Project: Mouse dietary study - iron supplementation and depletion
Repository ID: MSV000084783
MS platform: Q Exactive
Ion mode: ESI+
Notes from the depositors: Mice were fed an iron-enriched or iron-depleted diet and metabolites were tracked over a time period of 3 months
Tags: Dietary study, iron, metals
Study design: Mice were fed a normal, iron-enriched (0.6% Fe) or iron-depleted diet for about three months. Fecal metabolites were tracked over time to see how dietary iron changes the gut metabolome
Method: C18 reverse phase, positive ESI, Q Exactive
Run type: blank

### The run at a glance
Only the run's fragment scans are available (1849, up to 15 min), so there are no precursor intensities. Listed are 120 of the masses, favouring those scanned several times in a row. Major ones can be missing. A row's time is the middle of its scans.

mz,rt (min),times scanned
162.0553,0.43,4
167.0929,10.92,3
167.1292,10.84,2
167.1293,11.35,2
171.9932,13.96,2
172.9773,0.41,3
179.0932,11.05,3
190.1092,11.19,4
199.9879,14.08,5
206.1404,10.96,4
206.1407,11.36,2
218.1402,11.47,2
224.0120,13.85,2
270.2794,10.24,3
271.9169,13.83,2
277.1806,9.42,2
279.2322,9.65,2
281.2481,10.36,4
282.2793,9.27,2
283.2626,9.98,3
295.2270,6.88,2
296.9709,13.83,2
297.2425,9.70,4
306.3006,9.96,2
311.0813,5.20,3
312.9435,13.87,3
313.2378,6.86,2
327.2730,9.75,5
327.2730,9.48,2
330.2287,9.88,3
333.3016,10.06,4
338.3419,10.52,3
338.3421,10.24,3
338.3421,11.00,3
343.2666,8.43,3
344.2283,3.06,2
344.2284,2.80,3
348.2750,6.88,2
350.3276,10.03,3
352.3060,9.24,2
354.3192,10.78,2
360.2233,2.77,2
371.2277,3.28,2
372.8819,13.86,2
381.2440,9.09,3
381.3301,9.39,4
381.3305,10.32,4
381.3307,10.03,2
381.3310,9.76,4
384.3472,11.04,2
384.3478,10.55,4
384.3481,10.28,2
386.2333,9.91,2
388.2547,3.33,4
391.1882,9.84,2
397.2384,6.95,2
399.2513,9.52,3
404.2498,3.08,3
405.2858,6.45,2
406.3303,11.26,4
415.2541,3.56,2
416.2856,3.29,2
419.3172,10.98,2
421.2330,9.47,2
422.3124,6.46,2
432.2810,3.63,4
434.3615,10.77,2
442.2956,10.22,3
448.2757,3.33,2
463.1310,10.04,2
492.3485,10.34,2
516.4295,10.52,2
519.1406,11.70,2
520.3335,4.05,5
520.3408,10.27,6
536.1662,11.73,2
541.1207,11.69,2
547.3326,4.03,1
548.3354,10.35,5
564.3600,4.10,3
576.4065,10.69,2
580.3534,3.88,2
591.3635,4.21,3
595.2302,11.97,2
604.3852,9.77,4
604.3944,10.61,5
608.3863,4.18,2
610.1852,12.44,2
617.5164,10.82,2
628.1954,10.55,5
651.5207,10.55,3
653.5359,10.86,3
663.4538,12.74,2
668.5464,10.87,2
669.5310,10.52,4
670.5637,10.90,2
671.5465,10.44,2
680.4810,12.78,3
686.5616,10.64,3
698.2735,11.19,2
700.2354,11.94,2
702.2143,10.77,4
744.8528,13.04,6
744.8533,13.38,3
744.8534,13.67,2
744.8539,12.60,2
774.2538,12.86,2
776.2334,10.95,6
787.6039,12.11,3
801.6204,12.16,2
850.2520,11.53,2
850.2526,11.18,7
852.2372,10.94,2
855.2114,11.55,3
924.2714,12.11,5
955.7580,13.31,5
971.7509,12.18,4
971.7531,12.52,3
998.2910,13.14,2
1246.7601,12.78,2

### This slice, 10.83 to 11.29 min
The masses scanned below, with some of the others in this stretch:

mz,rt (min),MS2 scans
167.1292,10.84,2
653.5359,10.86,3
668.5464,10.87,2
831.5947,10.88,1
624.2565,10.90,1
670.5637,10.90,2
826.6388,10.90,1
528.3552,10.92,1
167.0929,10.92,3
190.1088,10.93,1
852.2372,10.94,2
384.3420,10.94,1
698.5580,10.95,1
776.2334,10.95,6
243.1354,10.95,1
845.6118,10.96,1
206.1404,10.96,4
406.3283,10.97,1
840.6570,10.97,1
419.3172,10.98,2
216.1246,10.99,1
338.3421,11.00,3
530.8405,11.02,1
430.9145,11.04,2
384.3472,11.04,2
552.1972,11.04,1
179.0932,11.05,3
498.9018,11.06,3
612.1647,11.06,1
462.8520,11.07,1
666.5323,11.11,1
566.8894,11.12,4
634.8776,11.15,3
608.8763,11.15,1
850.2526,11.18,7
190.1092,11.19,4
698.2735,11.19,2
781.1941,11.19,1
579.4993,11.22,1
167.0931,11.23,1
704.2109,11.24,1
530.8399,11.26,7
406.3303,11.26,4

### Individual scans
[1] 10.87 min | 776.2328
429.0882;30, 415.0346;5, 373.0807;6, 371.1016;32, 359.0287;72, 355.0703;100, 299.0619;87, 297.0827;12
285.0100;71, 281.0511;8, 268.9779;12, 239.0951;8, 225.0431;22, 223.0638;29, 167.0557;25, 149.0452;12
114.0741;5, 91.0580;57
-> Reads as siloxane background ion. Confidence 0.95.

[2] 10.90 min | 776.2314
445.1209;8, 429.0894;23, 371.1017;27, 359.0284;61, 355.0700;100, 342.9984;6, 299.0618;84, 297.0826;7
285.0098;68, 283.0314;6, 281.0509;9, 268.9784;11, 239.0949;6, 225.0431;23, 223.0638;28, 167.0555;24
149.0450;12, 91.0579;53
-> Reads as siloxane background ion. Confidence 0.95.

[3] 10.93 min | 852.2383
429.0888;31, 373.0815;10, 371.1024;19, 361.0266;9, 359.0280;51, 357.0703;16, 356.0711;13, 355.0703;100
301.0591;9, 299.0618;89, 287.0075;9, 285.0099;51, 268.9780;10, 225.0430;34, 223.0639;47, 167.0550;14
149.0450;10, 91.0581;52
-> Reads as siloxane background ion. Confidence 0.95.

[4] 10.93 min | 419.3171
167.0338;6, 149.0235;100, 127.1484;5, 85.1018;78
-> Tentatively Diisononyl phthalate, CC(C)CCCCCCOC(=O)c1ccccc1C(=O)OCCCCCCC(C)C or a related isomer (C26H42O4, [M+H]+). Confidence 0.52. Class: Benzene and substituted derivatives.
Peak formulas, by exact mass:
- 85.1018: C6H13+
- 127.1484: C9H19+
- 149.0235: C8H5O3+
- 167.0338: C8H7O4+

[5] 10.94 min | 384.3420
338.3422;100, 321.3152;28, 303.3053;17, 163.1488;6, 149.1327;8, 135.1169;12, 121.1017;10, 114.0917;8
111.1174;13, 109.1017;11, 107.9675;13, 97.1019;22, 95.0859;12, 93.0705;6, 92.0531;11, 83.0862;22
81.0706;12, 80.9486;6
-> By mass alone: 163.1488 C12H19+, 149.1327 C11H17+, 135.1169 C10H15+, 121.1017 C9H13+, 114.0917 C6H12NO+, 111.1174 C8H15+, 109.1017 C8H13+, 97.1019 C7H13+, 95.0859 C7H11+, 93.0705 C7H9+, 83.0862 C6H11+, 81.0706 C6H9+.

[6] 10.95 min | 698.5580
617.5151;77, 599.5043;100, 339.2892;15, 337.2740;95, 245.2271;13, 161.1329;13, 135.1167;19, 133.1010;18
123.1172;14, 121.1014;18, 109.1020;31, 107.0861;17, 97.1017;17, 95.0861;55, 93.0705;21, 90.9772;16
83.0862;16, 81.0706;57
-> Ion formula probably C40H76NO8+. Confidence 0.57.
Peak formulas, by exact mass:
- 81.0706: C6H9+
- 83.0862: C6H11+
- 93.0705: C7H9+
- 95.0861: C7H11+
- 97.1017: C7H13+
- 107.0861: C8H11+
- 109.1020: C8H13+
- 121.1014: C9H13+
- 123.1172: C9H15+
- 133.1010: C10H13+
- 135.1167: C10H15+
- 161.1329: C12H17+
- 245.2271: C18H29+
- 337.2740: C21H37O3+
- 599.5043: C39H67O4+
- 617.5151: C39H69O5+

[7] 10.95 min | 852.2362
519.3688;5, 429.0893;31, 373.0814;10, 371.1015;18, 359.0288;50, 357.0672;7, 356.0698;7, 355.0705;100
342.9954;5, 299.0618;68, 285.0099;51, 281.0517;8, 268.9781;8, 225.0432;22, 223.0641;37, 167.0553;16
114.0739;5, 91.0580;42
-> Reads as siloxane background ion. Confidence 0.95.

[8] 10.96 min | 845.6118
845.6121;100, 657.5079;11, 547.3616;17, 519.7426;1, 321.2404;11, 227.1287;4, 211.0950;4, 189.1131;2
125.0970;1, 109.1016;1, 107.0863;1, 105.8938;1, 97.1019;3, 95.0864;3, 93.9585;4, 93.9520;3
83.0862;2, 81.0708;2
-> Ion formula probably C48H86NaO10+.
Peak formulas, by exact mass:
- 81.0708: C6H9+
- 83.0862: C6H11+
- 95.0864: C7H11+
- 97.1019: C7H13+
- 107.0863: C8H11+
- 109.1016: C8H13+
- 125.0970: C8H13O+
- 189.1131: C9H17O4+
- 211.0950: C9H16NaO4+
- 227.1287: C12H19O4+
- 321.2404: C18H34NaO3+
- 547.3616: C30H52NaO7+
- 657.5079: C39H70NaO6+
- 845.6121: precursor

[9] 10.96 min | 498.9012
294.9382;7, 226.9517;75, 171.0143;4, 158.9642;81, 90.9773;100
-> Reads as salt cluster ion. Confidence 0.96.

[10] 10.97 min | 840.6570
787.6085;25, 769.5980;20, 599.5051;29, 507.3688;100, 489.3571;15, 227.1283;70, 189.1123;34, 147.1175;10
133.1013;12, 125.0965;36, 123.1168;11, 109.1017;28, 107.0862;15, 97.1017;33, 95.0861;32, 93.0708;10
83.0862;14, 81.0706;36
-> Ion formula probably C48H90NO10+.
Peak formulas, by exact mass:
- 81.0706: C6H9+
- 83.0862: C6H11+
- 93.0708: C7H9+
- 95.0861: C7H11+
- 97.1017: C7H13+
- 107.0862: C8H11+
- 109.1017: C8H13+
- 123.1168: C9H15+
- 125.0965: C8H13O+
- 133.1013: C10H13+
- 147.1175: C11H15+
- 189.1123: C9H17O4+
- 227.1283: C12H19O4+
- 507.3688: C30H51O6+
- 769.5980: C48H81O7+
- 787.6085: C48H83O8+ loss of 2 H2O + NH3

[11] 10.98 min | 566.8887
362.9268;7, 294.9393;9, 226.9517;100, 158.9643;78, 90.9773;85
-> Reads as salt cluster ion. Confidence 0.80.

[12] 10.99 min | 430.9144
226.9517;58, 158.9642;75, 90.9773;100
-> Reads as salt cluster ion. Confidence 0.84.

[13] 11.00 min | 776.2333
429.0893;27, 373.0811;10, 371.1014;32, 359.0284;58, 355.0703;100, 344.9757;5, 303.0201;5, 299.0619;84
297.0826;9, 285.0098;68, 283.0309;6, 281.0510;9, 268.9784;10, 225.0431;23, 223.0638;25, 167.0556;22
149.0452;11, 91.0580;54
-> Reads as siloxane background ion. Confidence 0.95.

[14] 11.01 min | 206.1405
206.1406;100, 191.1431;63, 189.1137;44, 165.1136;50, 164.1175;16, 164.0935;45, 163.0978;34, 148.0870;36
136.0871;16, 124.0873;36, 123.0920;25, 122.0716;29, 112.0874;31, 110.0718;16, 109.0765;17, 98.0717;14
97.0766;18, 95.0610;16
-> Composition C10H16N5+; not identified further. Confidence 0.97.
Peak formulas, by exact mass:
- 95.0610: C5H7N2+
- 97.0766: C5H9N2+
- 98.0717: C4H8N3+
- 109.0765: C6H9N2+ loss of C4H7N3
- 110.0718: C5H8N3+ loss of C5H8N2
- 112.0874: C5H10N3+ loss of C5H6N2
- 122.0716: C6H8N3+ loss of C4H8N2
- 123.0920: C7H11N2+ loss of C3H5N3
- 124.0873: C6H10N3+ loss of C4H6N2
- 136.0871: C7H10N3+ loss of C3H6N2
- 148.0870: C8H10N3+ loss of C2H6N2
- 163.0978: C8H11N4+ loss of C2H5N
- 164.0935: C7H10N5+ loss of C3H6
- 165.1136: C8H13N4+ loss of C2H3N
- 189.1137: C10H13N4+ loss of NH3
- 206.1406: precursor

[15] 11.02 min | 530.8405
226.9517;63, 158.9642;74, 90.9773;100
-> Likely salt cluster ion: C5H9O12Cl2Na7K+. Confidence 0.85.

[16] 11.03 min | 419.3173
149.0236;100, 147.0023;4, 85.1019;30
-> Tentatively Diisononyl phthalate, CC(C)CCCCCCOC(=O)c1ccccc1C(=O)OCCCCCCC(C)C or a related isomer (C26H42O4, [M+H]+). Confidence 0.52.
Peak formulas, by exact mass:
- 85.1019: C6H13+
- 149.0236: C8H5O3+
Possible structures for C26H42O4 [M+H]+ (probability):
- Diisononyl phthalate, CC(C)CCCCCCOC(=O)c1ccccc1C(=O)OCCCCCCC(C)C 45%
- other 55%

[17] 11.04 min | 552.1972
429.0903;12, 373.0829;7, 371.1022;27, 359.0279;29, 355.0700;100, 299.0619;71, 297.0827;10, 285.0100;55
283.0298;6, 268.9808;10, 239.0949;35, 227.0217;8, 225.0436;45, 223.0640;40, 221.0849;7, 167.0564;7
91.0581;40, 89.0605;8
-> Reads as siloxane background ion. Confidence 0.95.

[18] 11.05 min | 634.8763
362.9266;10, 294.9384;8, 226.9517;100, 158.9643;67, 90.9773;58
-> Reads as salt cluster ion. Confidence 0.80.

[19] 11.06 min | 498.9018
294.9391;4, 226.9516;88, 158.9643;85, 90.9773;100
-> Reads as salt cluster ion. Confidence 0.96.

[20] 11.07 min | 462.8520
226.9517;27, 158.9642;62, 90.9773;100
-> Likely salt cluster ion: C4H8O10Cl2Na6K+. Confidence 0.87.

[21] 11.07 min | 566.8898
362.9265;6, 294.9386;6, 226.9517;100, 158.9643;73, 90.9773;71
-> Reads as salt cluster ion. Confidence 0.80.

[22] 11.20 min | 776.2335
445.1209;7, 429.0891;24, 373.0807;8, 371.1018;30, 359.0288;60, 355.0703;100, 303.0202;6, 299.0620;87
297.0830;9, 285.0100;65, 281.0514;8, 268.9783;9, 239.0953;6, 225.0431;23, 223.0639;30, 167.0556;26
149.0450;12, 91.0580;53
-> Reads as siloxane background ion. Confidence 0.95.

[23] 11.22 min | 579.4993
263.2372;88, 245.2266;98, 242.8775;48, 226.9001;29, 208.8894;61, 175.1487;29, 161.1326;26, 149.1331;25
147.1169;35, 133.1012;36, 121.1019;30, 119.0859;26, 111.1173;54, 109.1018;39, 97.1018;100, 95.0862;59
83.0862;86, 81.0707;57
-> Ion formula probably C36H67O5+. Confidence 0.52.
Peak formulas, by exact mass:
- 81.0707: C6H9+
- 83.0862: C6H11+
- 95.0862: C7H11+
- 97.1018: C7H13+
- 109.1018: C8H13+
- 111.1173: C8H15+
- 119.0859: C9H11+
- 121.1019: C9H13+
- 133.1012: C10H13+
- 147.1169: C11H15+
- 149.1331: C11H17+
- 161.1326: C12H17+
- 175.1487: C13H19+
- 245.2266: C18H29+
- 263.2372: C18H31O+
Possible structures for C36H66O5 [M+H]+ (probability):
- CCCCCCC(O)CC=CCCCCCCCC(=O)OC(CC=CCCCCCCCC(=O)O)CCCCCC 16%
- CCCCCCC(O)CC=CCCCCCCCC(=O)OC(=O)CCCCCCCC=CCC(O)CCCCCC 7%
- CCCCCCC(CC=CCCCCCCCC(=O)O)OC(CC=CCCCCCCCC(=O)O)CCCCCC 5%
- 10-[(Z)-10-hydroxyoctadec-12-enoyl]oxyoctadec-12-enoic acid, CCCCCC=CCC(O)CCCCCCCCC(=O)OC(CC=CCCCCC)CCCCCCCCC(=O)O 3%
- other 69%

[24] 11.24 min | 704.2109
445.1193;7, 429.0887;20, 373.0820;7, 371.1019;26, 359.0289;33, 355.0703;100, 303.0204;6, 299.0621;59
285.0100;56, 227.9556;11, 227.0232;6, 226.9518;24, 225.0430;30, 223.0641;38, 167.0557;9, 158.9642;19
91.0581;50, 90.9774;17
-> Reads as siloxane background ion. Confidence 0.95.

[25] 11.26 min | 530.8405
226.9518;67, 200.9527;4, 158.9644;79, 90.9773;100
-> Likely salt cluster ion: C5H9O12Cl2Na7K+. Confidence 0.85.

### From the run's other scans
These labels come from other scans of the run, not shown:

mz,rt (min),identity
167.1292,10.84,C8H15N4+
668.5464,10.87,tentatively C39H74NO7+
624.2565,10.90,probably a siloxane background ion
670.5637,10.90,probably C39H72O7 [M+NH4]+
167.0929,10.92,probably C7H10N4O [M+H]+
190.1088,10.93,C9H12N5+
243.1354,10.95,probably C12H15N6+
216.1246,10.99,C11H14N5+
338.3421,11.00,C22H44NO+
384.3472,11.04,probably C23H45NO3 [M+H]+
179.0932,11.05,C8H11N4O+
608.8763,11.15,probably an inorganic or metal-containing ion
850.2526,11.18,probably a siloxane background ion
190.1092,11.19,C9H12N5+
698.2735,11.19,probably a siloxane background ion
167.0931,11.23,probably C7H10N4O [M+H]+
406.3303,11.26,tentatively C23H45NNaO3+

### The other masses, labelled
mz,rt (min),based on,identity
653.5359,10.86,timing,probably [M+H]+ of the molecule that gives 670.5637 (C39H72O7)
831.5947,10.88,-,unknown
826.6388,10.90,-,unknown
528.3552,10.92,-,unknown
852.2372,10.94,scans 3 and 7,probably a siloxane background ion
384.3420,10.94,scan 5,unknown
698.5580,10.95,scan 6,tentatively C40H76NO8+
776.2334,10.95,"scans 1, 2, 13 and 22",probably a siloxane background ion
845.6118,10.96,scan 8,tentatively C48H86NaO10+
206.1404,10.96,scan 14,C10H16N5+
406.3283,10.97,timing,probably [M+Na]+ of the molecule that gives 384.3472 (C23H45NO3)
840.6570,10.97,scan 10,tentatively C48H90NO10+
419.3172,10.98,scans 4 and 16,"tentatively Diisononyl phthalate or an isomer, C26H42O4 [M+H]+, usually a lab contaminant"
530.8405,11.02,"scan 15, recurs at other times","probably a salt cluster ion (perhaps background, or a peak's tail)"
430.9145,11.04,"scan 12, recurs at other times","probably a salt cluster ion (perhaps background, or a peak's tail)"
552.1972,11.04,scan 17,probably a siloxane background ion
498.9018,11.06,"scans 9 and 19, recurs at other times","probably a salt cluster ion (perhaps background, or a peak's tail)"
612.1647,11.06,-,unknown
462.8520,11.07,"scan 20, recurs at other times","probably a salt cluster ion (perhaps background, or a peak's tail)"
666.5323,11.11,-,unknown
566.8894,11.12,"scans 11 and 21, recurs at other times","probably a salt cluster ion (perhaps background, or a peak's tail)"
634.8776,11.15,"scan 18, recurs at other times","probably a salt cluster ion (perhaps background, or a peak's tail)"
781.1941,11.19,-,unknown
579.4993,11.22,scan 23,tentatively C36H67O5+
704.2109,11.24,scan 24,probably a siloxane background ion
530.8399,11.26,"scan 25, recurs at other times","probably a salt cluster ion (perhaps background, or a peak's tail)"

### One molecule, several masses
- At 10.90 min, 2 masses probably come from one molecule, C39H72O7: 670.5637 [M+NH4]+ and 653.5359 [M+H]+.
- At 11.04 min, 2 masses probably come from one molecule, C23H45NO3: 384.3472 [M+H]+ and 406.3283 [M+Na]+.